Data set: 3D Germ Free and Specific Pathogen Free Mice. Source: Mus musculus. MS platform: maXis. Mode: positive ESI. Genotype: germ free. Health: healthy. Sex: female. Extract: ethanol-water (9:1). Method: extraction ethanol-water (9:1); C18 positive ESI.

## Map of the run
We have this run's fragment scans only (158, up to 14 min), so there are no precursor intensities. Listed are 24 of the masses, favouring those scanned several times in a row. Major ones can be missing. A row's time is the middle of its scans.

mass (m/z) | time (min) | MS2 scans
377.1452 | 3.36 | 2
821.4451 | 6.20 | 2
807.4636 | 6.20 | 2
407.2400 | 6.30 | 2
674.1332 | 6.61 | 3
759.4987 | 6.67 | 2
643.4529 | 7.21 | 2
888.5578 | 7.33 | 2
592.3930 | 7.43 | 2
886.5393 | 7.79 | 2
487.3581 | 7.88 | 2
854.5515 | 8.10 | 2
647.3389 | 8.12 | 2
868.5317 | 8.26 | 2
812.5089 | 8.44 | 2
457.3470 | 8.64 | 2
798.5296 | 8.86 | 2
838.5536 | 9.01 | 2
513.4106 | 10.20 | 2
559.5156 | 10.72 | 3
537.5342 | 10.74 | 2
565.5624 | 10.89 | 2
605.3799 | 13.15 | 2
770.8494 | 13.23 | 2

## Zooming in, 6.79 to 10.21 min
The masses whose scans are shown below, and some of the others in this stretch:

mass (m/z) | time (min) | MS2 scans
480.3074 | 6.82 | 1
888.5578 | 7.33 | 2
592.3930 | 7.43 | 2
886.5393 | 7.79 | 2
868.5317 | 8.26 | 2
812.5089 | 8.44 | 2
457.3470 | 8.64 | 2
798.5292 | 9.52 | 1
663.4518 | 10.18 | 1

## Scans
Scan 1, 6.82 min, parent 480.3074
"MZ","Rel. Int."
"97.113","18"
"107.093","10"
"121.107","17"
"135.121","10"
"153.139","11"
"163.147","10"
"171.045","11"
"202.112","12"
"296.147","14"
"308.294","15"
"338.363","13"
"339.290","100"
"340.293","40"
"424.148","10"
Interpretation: lysophosphatidylethanolamine; LPE 18:1; C23H46NO7P; [M+H]+. The chain is known only by its carbons and double bonds.
Peak formulas, by exact mass: 171.045 C11H7O2+ | 308.294 C20H38NO+ | 339.290 C21H39O3+

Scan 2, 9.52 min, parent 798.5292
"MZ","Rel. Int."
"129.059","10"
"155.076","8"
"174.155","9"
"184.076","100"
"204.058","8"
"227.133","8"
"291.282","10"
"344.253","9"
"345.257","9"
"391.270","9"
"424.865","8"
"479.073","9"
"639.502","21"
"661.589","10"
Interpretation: Composition C43H77NO10P+; not identified further. (p = 0.91). Class: Glycerophospholipids.
Peak formulas, by exact mass: 391.270 C20H39O7+

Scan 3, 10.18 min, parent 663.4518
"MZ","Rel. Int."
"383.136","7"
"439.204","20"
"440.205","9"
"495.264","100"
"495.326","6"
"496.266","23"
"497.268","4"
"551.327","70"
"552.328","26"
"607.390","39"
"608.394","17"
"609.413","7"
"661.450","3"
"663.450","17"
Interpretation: Level 2: Tris(2,4-di-tert-butylphenyl)phosphate | C42H63O4P | [M+H]+ | CC(C)(C)c1ccc(OP(=O)(Oc2ccc(C(C)(C)C)cc2C(C)(C)C)Oc2ccc(C(C)(C)C)cc2C(C)(C)C)c(C(C)(C)C)c1. (Organic acids and derivatives > Organic phosphoric acids and derivatives).
Peak formulas, by exact mass: 439.204 C26H32O4P+ | 495.264 C30H40O4P+ | 551.327 C34H48O4P+ | 607.390 C38H56O4P+ | 663.450 precursor

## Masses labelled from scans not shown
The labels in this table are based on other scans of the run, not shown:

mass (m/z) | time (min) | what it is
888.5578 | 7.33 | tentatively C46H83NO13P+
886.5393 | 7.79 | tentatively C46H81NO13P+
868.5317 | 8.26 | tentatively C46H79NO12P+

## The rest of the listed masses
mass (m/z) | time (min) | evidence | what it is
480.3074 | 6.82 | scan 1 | LPE 18:1, C23H46NO7P [M+H]+
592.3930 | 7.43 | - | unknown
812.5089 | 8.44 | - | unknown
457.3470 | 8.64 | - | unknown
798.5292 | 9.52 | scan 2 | C43H77NO10P+
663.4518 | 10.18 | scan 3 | putatively Tris(2,4-di-tert-butylphenyl)phosphate, C42H63O4P [M+H]+, usually a lab contaminant